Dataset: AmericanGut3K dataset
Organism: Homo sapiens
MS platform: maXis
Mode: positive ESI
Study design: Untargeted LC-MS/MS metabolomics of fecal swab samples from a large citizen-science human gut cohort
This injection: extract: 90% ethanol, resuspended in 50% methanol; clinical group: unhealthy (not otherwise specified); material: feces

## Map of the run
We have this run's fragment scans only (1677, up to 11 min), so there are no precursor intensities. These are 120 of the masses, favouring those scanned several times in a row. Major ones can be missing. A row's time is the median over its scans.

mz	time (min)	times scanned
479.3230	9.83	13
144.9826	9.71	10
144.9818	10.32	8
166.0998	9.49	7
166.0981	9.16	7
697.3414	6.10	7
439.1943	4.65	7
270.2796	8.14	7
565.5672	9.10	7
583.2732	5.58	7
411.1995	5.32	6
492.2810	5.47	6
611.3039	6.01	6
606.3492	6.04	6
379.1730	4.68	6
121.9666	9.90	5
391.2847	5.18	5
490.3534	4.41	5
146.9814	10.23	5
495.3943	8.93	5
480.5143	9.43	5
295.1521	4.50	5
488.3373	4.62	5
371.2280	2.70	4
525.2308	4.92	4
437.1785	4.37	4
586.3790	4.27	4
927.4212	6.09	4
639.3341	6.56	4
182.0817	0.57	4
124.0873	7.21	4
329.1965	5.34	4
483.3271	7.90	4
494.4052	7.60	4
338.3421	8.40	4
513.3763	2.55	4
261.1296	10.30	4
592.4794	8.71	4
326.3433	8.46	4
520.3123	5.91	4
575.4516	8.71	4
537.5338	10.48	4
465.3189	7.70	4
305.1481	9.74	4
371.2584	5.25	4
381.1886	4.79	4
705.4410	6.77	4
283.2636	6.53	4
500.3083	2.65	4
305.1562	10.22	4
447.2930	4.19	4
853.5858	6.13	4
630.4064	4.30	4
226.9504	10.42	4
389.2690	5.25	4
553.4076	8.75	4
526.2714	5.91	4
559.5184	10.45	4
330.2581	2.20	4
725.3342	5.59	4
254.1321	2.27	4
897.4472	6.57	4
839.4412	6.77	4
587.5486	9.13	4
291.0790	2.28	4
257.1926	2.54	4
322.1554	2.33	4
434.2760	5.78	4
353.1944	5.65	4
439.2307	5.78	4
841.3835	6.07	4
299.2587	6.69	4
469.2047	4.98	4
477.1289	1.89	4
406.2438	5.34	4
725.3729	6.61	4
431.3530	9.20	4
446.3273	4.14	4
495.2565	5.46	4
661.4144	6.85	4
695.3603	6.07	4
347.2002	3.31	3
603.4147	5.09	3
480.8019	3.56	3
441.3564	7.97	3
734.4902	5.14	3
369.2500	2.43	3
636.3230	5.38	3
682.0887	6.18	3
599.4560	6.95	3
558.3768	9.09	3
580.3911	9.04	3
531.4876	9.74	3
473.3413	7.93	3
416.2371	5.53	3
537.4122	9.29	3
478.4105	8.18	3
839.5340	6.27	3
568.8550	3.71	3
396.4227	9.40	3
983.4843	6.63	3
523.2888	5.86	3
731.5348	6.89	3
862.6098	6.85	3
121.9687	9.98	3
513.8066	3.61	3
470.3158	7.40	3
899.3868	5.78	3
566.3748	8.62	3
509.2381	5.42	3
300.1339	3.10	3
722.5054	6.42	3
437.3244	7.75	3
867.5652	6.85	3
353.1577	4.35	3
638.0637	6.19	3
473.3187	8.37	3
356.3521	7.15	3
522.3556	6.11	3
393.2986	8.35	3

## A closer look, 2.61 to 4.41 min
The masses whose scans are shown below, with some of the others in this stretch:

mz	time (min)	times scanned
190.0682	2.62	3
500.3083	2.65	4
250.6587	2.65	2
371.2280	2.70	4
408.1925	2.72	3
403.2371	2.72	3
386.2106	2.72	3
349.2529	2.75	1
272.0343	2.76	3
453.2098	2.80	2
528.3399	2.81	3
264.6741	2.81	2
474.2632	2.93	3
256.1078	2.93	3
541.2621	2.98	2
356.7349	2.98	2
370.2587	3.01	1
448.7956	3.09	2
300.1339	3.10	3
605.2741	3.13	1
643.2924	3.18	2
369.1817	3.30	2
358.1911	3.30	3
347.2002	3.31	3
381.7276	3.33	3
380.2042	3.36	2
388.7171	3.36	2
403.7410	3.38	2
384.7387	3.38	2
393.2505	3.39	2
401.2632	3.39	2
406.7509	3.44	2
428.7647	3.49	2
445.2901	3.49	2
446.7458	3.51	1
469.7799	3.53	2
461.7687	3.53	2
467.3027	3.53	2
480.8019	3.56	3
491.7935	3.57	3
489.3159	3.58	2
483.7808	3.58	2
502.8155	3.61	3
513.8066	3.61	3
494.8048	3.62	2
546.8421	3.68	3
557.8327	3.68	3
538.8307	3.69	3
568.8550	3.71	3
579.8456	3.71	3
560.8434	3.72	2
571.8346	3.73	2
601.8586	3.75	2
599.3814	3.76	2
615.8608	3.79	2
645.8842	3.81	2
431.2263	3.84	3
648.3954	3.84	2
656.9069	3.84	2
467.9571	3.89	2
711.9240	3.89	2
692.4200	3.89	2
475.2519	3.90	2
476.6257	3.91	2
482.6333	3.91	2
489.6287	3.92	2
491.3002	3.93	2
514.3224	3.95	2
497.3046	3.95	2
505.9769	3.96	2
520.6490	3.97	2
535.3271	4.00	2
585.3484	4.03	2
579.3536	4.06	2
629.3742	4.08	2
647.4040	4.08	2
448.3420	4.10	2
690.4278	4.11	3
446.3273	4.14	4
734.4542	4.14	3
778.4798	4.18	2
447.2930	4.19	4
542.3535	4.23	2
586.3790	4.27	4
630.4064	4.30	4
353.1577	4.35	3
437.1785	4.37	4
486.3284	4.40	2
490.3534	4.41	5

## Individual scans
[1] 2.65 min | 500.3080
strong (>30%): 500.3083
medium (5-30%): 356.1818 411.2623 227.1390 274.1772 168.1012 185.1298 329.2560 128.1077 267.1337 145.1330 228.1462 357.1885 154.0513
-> Small ions: 128.1077 C7H14NO+. No confident formula. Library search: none.

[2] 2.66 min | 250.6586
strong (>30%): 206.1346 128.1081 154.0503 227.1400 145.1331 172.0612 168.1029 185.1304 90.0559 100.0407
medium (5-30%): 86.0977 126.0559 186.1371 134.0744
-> No confident formula. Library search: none.

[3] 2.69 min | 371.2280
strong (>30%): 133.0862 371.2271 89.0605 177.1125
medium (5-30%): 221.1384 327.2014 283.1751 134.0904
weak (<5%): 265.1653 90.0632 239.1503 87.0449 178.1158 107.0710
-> The ion is C16H35O9+. (p = 0.99). Class: Organooxygen compounds.
Fragment ions: 89.0605 = C4H9O2+ | 221.1384 = C10H21O5+ | 283.1751 = C12H27O7+ (C4H8O2 lost) | 327.2014 = C14H31O8+ (C2H4O lost) | 371.2271 = precursor

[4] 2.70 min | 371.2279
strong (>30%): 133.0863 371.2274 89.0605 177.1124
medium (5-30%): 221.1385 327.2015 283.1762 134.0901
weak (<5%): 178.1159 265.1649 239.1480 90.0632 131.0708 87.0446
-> The ion is C16H35O9+. (p = 0.99). Class: Organooxygen compounds.
Fragment ions: 89.0605 = C4H9O2+ | 221.1385 = C10H21O5+ | 283.1762 = C12H27O7+ (C4H8O2 lost) | 327.2015 = C14H31O8+ (C2H4O lost) | 371.2274 = precursor

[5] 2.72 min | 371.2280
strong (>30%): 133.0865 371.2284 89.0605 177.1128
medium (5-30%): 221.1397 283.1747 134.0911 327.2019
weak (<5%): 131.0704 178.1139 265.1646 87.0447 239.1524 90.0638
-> The ion is C16H35O9+. (p = 0.99). Class: Organooxygen compounds.
Fragment ions: 89.0605 = C4H9O2+ | 131.0704 = C6H11O3+ | 283.1747 = C12H27O7+ (C4H8O2 lost) | 327.2019 = C14H31O8+ (C2H4O lost) | 371.2284 = precursor

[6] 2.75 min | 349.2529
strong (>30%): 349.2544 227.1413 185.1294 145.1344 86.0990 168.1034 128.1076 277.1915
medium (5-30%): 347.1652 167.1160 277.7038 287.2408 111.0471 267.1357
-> Small ions: 128.1076 C7H14NO+. No confident formula. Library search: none.

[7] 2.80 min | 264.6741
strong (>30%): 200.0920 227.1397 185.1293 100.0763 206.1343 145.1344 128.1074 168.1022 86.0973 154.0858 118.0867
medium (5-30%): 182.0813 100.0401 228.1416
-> No confident formula. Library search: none.

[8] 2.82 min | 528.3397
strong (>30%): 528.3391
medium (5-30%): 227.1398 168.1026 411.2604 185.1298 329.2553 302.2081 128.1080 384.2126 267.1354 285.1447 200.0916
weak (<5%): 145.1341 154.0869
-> Small ions: 168.1026 C9H14NO2+, 154.0869 C8H12NO2+, 145.1341 C7H17N2O+. No confident formula. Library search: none.

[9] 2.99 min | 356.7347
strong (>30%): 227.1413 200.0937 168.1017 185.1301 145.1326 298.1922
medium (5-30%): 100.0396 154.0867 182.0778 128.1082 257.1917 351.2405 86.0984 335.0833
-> Small ions: 154.0867 C8H12NO2+, 100.0396 C4H6NO2+. No confident formula. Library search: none.

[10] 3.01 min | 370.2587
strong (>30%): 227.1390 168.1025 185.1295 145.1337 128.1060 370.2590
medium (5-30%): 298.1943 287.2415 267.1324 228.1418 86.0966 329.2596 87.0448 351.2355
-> Ion formula probably C20H36NO5+. The call may need more than this one scan. Much of the strong signal is not assigned to this ion.

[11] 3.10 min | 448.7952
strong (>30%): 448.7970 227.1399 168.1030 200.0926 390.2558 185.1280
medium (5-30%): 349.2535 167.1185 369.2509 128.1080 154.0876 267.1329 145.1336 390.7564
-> Small ions: 167.1185 C9H15N2O+, 145.1336 C7H17N2O+. No confident formula. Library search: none.

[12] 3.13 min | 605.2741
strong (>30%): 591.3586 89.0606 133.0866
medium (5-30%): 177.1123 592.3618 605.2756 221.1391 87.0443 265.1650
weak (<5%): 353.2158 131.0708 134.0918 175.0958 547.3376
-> Small ions: 87.0443 C4H7O2+. No confident formula. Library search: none.

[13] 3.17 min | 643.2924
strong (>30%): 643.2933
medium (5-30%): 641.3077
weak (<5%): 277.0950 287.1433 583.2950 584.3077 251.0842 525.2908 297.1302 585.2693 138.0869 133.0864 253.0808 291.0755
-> No confident formula. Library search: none.

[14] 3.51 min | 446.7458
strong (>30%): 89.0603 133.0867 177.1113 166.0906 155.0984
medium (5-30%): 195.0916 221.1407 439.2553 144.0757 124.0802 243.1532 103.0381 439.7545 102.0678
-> Small ions: 144.0757 C5H10N3O2+, 103.0381 C4H7O3+, 89.0603 C4H9O2+. Possible markers: 89.0603 (polyethylene glycol unit). No confident formula. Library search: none.

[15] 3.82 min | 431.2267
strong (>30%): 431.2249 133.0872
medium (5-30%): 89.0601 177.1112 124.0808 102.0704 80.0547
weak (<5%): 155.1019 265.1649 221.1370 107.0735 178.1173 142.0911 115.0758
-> Small ions: 115.0758 C6H11O2+, 89.0601 C4H9O2+. Possible markers: 89.0601 (polyethylene glycol unit). No confident formula. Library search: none.

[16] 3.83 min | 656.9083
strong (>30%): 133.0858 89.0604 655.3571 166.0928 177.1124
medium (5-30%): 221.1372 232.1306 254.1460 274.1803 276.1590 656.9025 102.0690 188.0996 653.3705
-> Small ions: 89.0604 C4H9O2+. Possible markers: 89.0604 (polyethylene glycol unit). No confident formula. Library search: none.

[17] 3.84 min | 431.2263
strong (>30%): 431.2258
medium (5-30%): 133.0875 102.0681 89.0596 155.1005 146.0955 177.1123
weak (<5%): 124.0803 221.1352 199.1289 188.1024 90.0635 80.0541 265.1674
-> Small ions: 146.0955 C10H12N+, 89.0596 C4H9O2+. Possible markers: 89.0596 (polyethylene glycol unit). No confident formula. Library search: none.

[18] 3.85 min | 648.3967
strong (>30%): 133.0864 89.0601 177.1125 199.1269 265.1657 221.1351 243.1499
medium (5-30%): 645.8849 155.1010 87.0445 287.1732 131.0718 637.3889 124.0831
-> Ion formula probably C32H58NO12+. A better scan would help confirm this. (p = 0.80).
Fragment ions: 87.0445 = C4H7O2+ | 89.0601 = C4H9O2+ | 131.0718 = C9H9N+• | 265.1657 = C12H25O6+

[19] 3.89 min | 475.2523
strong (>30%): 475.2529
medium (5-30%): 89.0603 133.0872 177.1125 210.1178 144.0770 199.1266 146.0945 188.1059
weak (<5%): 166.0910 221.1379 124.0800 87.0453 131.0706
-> Ion formula probably C21H40NaO10+. This ion alone may not settle the call.

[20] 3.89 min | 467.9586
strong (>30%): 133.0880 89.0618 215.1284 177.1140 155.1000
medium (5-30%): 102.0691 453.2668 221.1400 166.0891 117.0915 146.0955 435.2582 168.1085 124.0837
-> Small ions: 146.0955 C10H12N+, 117.0915 C6H13O2+. No confident formula. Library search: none.

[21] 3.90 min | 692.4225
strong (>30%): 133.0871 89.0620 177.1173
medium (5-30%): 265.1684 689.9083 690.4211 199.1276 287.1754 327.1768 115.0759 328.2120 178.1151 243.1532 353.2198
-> Ion formula probably C34H62NO13+. A better scan would help confirm this.

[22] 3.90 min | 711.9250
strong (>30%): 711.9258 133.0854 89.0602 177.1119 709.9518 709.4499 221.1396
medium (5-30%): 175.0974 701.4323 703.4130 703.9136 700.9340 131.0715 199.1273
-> Small ions: 89.0602 C4H9O2+. Possible markers: 89.0602 (polyethylene glycol unit). No confident formula. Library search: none.

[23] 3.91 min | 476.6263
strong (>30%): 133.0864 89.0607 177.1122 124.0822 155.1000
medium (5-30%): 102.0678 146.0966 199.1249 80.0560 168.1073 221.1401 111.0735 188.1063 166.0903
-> Small ions: 146.0966 C10H12N+. No confident formula. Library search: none.

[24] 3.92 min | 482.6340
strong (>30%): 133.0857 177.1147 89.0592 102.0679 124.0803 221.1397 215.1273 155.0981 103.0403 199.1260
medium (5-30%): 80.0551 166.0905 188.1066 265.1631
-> Small ions: 89.0592 C4H9O2+. Possible markers: 89.0592 (polyethylene glycol unit). No confident formula. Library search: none.

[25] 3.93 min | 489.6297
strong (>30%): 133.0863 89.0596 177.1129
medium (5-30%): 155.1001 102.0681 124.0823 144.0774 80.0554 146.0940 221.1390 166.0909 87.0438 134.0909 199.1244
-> Small ions: 89.0596 C4H9O2+, 87.0438 C4H7O2+. Possible markers: 89.0596 (polyethylene glycol unit). No confident formula. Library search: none.

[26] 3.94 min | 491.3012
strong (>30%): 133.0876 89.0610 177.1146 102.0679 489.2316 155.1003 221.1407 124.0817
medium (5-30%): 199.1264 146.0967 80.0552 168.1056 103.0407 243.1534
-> Ion formula probably C28H43O7+. A better scan would help confirm this. Much of the strong signal is not assigned to this ion.

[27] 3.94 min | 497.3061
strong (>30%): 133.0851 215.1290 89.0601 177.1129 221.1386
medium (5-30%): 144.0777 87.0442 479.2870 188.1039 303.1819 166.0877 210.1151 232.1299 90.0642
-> Small ions: 89.0601 C4H9O2+, 87.0442 C4H7O2+. Possible markers: 89.0601 (polyethylene glycol unit). No confident formula. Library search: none.

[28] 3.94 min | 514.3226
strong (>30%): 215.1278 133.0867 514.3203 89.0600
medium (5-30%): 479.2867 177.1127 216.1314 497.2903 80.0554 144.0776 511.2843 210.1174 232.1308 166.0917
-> Ion C23H48NO11+, likely [M+NH4]+ of C23H44O11; structure open. (p = 0.90).
Fragment ions: 89.0600 = C4H9O2+ | 215.1278 = C11H19O4+ | 479.2867 = C23H43O10+ (H2O + NH3 lost) | 514.3203 = precursor
Possible structures for C23H44O11 [M+NH4]+ (probability): O=C(O)CCCCCCCC(=O)OCCOCCOCCOCCOCCOCCOCCO (in silico): 0.18 | not listed: 0.82

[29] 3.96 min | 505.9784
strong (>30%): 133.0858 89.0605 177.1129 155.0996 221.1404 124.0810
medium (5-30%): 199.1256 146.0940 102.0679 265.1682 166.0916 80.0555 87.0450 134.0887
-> Small ions: 89.0605 C4H9O2+. Possible markers: 89.0605 (polyethylene glycol unit). No confident formula. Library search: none.

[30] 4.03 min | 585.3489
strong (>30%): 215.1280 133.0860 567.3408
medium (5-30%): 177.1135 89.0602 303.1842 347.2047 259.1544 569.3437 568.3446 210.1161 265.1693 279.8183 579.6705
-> Ion C27H53O13+, likely [M+H]+ of C27H52O13; structure open. (p = 0.91).
Fragment ions: 89.0602 = C4H9O2+ | 215.1280 = C11H19O4+ | 259.1544 = C13H23O5+ | 347.2047 = C17H31O7+
Possible structures for C27H52O13 [M+H]+ (probability): O=C(O)CCCCCCCC(=O)OCCOCCOCCOCCOCCOCCOCCOCCOCCO (in silico): 0.17 | O=C(CCCCCCCC(=O)OCCOCCOCCOCCOCCO)OCCOCCOCCOCCO (in silico): 0.04 | not listed: 0.79

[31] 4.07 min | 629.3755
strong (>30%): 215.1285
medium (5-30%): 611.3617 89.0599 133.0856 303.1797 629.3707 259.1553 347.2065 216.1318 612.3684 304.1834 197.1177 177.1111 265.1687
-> Ion C29H57O14+, likely [M+H]+ of C29H56O14; structure open. (p = 0.95).
Fragment ions: 89.0599 = C4H9O2+ | 197.1177 = C11H17O3+ | 215.1285 = C11H19O4+ | 303.1797 = C15H27O6+ | 347.2065 = C17H31O7+ | 611.3617 = C29H55O13+ (H2O lost) | 629.3707 = precursor
Possible structures for C29H56O14 [M+H]+ (probability): O=C(O)CCCCCCCC(=O)OCCOCCOCCOCCOCCOCCOCCOCCOCCOCCO (in silico): 0.20 | not listed: 0.80

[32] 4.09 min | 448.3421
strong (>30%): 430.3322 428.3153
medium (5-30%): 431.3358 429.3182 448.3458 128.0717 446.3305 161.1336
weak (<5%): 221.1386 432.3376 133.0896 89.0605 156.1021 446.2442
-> The ion is C27H46NO4+. (p = 1.00). Class: Steroids and steroid derivatives.
Fragment ions: 430.3322 = C27H44NO3+ (H2O lost) | 448.3458 = precursor

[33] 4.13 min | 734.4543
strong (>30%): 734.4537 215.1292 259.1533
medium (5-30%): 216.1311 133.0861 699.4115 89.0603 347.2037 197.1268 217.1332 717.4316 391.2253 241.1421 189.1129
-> The ion is C33H68NO16+. (p = 0.95).
Fragment ions: 89.0603 = C4H9O2+ | 189.1129 = C9H17O4+ | 215.1292 = C14H17NO+• | 241.1421 = C13H21O4+ | 259.1533 = C13H23O5+ | 347.2037 = C17H31O7+ | 391.2253 = C26H31O3+ | 699.4115 = C33H63O15+ (H2O + NH3 lost) | 734.4537 = precursor

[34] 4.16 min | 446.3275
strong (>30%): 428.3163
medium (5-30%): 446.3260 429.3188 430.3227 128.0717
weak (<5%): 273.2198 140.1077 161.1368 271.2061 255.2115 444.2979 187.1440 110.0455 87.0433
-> The ion is C27H44NO4+. (p = 1.00). Class: Steroids and steroid derivatives.
Fragment ions: 140.1077 = C8H14NO+ | 273.2198 = C19H29O+ | 428.3163 = C27H42NO3+ (H2O lost) | 446.3260 = precursor

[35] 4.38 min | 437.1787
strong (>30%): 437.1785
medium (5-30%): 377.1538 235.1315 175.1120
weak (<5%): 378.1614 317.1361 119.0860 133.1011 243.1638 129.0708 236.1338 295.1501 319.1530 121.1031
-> Ion C20H30NaO9+, likely [M+Na]+ of C20H30O9; structure open. (p = 0.93).
Fragment ions: 119.0860 = C9H11+ | 175.1120 = C12H15O+ | 235.1315 = C14H19O3+ | 295.1501 = C14H24NaO5+ | 319.1530 = C18H23O5+ | 377.1538 = C18H26NaO7+ (C2H4O2 lost) | 437.1785 = precursor
Possible structures for C20H30O9 [M+Na]+ (probability): C=C(CCOC(C)=O)CC1CC(OC(C)=O)C(OC(C)=O)C(CCOC(C)=O)O1: 0.11 | CC(=O)OC(C)CC(CC(CC1CC2CC(CC(=O)O2)O1)OC(C)=O)OC(C)=O (in silico): 0.09 | CC(=O)OC(C)CC(CC(CC1CC(OC(C)=O)C=CO1)OC(C)=O)OC(C)=O (in silico): 0.05 | C=CC(CC(COC(C)=O)OC(C)=O)OC(C=C)CC(COC(C)=O)OC(C)=O: 0.04 | not listed: 0.71

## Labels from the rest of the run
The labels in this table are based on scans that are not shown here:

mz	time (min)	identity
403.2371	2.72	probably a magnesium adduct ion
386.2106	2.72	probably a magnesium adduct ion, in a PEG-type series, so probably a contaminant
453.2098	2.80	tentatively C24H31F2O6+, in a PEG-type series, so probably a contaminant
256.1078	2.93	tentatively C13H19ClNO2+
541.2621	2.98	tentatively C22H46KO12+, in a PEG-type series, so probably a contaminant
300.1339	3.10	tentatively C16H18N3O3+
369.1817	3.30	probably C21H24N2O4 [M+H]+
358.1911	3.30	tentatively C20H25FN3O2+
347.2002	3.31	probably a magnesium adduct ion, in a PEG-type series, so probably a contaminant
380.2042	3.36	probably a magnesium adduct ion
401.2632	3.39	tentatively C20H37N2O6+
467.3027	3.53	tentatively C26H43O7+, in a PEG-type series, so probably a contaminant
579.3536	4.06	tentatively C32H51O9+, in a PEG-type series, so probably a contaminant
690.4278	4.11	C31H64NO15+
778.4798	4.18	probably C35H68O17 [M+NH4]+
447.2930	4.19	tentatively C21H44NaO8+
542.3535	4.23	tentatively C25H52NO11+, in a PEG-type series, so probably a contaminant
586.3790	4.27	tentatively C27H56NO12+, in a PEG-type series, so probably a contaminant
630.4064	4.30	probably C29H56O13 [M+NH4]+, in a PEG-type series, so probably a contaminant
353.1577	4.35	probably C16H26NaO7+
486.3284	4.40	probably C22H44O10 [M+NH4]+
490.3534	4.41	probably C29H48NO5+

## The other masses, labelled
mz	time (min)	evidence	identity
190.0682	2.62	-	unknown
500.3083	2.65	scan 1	unknown
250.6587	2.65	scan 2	unknown
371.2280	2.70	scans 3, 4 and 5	C16H35O9+
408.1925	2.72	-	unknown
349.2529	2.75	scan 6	unknown
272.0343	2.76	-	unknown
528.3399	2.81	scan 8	unknown
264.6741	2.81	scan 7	unknown
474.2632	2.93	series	likely an ethoxylated polymer, in a series with steps of C2H4O
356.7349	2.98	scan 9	unknown
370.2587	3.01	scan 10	tentatively C20H36NO5+ (the spectrum may be mixed)
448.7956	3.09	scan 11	unknown
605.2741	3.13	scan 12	unknown
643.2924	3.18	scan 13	unknown
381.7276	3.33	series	likely an ethoxylated polymer, in a series with steps of C2H4O
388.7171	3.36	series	likely an ethoxylated polymer, in a series with steps of C2H4O
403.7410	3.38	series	likely an ethoxylated polymer, in a series with steps of C2H4O
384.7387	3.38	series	likely an ethoxylated polymer, in a series with steps of C2H4O
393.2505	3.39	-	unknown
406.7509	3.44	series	likely an ethoxylated polymer, in a series with steps of C2H4O
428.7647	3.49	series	likely an ethoxylated polymer, in a series with steps of C2H4O
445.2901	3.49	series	likely an ethoxylated polymer, in a series with steps of C2H4O
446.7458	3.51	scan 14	unknown
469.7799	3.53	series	likely an ethoxylated polymer, in a series with steps of C2H4O
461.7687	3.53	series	likely an ethoxylated polymer, in a series with steps of C2H4O
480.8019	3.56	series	likely an ethoxylated polymer, in a series with steps of C2H4O
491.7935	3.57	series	likely an ethoxylated polymer, in a series with steps of C2H4O
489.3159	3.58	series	likely an ethoxylated polymer, in a series with steps of C2H4O
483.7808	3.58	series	likely an ethoxylated polymer, in a series with steps of C2H4O
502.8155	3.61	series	likely an ethoxylated polymer, in a series with steps of C2H4O
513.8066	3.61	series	likely an ethoxylated polymer, in a series with steps of C2H4O
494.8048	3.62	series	likely an ethoxylated polymer, in a series with steps of C2H4O
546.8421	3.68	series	likely an ethoxylated polymer, in a series with steps of C2H4O
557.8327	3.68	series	likely an ethoxylated polymer, in a series with steps of C2H4O
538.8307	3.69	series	likely an ethoxylated polymer, in a series with steps of C2H4O
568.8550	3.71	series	likely an ethoxylated polymer, in a series with steps of C2H4O
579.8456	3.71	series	likely an ethoxylated polymer, in a series with steps of C2H4O
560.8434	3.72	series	likely an ethoxylated polymer, in a series with steps of C2H4O
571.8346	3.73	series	likely an ethoxylated polymer, in a series with steps of C2H4O
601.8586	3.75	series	likely an ethoxylated polymer, in a series with steps of C2H4O
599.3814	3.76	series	likely an ethoxylated polymer, in a series with steps of C2H4O
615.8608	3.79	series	likely an ethoxylated polymer, in a series with steps of C2H4O
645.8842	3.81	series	likely an ethoxylated polymer, in a series with steps of C2H4O
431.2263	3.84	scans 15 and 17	unknown
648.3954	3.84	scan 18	tentatively C32H58NO12+, in a PEG-type series, so probably a contaminant
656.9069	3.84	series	likely an ethoxylated polymer, in a series with steps of C2H4O
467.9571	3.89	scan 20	unknown
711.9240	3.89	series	likely an ethoxylated polymer, in a series with steps of C2H4O
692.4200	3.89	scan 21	tentatively C34H62NO13+, in a PEG-type series, so probably a contaminant
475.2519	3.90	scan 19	tentatively C21H40NaO10+
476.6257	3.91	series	likely an ethoxylated polymer, in a series with steps of C2H4O
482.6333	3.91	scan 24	unknown
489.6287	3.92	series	likely an ethoxylated polymer, in a series with steps of C2H4O
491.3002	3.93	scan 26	tentatively C28H43O7+ (the spectrum may be mixed), in a PEG-type series, so probably a contaminant
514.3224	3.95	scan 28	probably C23H44O11 [M+NH4]+
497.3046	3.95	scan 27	unknown
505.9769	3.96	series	likely an ethoxylated polymer, in a series with steps of C2H4O
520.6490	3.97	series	likely an ethoxylated polymer, in a series with steps of C2H4O
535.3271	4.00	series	likely an ethoxylated polymer, in a series with steps of C2H4O
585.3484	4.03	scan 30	probably C27H52O13 [M+H]+, in a PEG-type series, so probably a contaminant
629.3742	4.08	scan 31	probably C29H56O14 [M+H]+, in a PEG-type series, so probably a contaminant
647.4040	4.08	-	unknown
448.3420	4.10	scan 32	C27H46NO4+
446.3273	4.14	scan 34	C27H44NO4+
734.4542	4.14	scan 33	C33H68NO16+
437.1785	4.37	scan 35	probably C20H30O9 [M+Na]+